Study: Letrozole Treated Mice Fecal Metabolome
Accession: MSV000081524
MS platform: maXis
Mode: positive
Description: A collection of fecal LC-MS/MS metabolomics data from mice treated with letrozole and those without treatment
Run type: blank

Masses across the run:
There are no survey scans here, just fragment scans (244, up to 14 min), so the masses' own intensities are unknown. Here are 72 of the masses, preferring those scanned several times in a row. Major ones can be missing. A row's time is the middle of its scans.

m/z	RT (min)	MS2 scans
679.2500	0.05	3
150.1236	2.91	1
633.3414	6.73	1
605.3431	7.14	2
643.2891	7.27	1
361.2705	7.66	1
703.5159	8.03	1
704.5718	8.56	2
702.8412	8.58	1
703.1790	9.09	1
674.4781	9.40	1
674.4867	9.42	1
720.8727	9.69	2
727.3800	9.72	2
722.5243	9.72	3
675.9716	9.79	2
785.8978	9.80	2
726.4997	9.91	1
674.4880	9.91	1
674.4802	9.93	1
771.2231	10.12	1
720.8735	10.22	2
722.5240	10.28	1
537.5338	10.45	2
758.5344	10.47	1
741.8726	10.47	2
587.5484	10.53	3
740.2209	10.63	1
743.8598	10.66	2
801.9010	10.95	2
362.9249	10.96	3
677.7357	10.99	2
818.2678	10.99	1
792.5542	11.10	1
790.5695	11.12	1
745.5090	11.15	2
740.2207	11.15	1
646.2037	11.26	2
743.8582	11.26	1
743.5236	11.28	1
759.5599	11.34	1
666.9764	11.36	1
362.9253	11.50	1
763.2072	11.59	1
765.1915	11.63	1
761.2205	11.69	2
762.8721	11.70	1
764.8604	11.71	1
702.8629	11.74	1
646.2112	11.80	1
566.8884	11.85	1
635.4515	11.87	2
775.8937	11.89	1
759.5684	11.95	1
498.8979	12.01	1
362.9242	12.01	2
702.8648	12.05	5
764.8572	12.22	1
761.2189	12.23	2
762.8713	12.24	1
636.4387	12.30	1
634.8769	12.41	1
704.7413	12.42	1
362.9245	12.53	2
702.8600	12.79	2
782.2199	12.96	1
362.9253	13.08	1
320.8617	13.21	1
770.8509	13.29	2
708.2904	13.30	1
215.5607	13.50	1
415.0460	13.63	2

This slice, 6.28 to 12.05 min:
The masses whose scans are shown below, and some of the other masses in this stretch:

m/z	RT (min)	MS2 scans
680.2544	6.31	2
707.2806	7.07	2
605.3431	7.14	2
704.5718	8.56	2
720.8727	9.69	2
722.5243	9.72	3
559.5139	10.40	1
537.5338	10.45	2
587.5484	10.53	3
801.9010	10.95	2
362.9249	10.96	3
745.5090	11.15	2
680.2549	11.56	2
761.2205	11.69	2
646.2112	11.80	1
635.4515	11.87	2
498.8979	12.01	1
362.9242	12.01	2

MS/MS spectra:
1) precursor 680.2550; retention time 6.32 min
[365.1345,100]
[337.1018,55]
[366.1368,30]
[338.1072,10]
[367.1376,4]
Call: Formula candidates: C32H42NO15+, score 0.19.

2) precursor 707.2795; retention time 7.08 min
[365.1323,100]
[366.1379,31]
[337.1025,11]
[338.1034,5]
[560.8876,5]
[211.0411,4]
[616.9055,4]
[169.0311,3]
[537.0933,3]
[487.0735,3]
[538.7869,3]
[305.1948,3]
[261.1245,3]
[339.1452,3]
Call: Ion formula probably C40H44NaO10+. Another ion of the same compound would help confirm this. (p = 0.54)

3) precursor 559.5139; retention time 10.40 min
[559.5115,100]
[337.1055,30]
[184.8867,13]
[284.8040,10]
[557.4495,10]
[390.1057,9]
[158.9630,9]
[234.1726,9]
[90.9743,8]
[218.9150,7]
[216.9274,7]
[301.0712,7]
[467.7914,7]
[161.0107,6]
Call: Ion formula probably C34H68N2NaO2+. Another ion of the same compound would help confirm this.

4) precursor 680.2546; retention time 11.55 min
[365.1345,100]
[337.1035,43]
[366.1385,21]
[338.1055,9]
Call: Formula candidates: C30H43NNaO15+, score 0.08.

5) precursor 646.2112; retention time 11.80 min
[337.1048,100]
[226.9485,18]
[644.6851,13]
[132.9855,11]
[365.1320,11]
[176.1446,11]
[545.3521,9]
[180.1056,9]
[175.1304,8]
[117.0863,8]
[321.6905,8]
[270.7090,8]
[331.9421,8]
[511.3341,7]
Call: Ion formula probably C31H36NO14+. (p = 0.51).
Peaks: m/z 175.1304 C9H19O3+; m/z 337.1048 C20H17O5+; m/z 365.1320 C22H21O5+

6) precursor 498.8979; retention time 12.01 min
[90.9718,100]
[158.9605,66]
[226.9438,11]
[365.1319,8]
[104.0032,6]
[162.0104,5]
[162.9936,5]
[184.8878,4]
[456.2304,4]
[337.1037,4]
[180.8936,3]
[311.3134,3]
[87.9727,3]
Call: Reads as salt cluster ion. (p = 0.80)

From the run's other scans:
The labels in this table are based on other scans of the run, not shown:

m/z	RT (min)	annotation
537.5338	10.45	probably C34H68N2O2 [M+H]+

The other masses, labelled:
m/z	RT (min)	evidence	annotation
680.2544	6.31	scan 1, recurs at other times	unlabelled (perhaps background, or a peak's tail)
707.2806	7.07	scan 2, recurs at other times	tentatively C40H44NaO10+ (perhaps background, or a peak's tail)
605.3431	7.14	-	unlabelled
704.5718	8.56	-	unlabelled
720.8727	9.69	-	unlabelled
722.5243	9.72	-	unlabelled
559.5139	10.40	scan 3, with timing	probably [M+Na]+ of the molecule that gives 537.5338 (C34H68N2O2)
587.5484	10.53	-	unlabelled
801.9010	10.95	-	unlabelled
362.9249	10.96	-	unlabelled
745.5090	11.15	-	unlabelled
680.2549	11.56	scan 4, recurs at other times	unlabelled (perhaps background, or a peak's tail)
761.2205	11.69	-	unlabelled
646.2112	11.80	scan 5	tentatively C31H36NO14+
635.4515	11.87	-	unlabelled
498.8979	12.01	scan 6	probably a salt cluster ion
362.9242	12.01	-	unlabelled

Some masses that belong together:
- At 10.45 min, 2 masses probably come from one molecule, C34H68N2O2: 537.5338 [M+H]+ and 559.5139 [M+Na]+.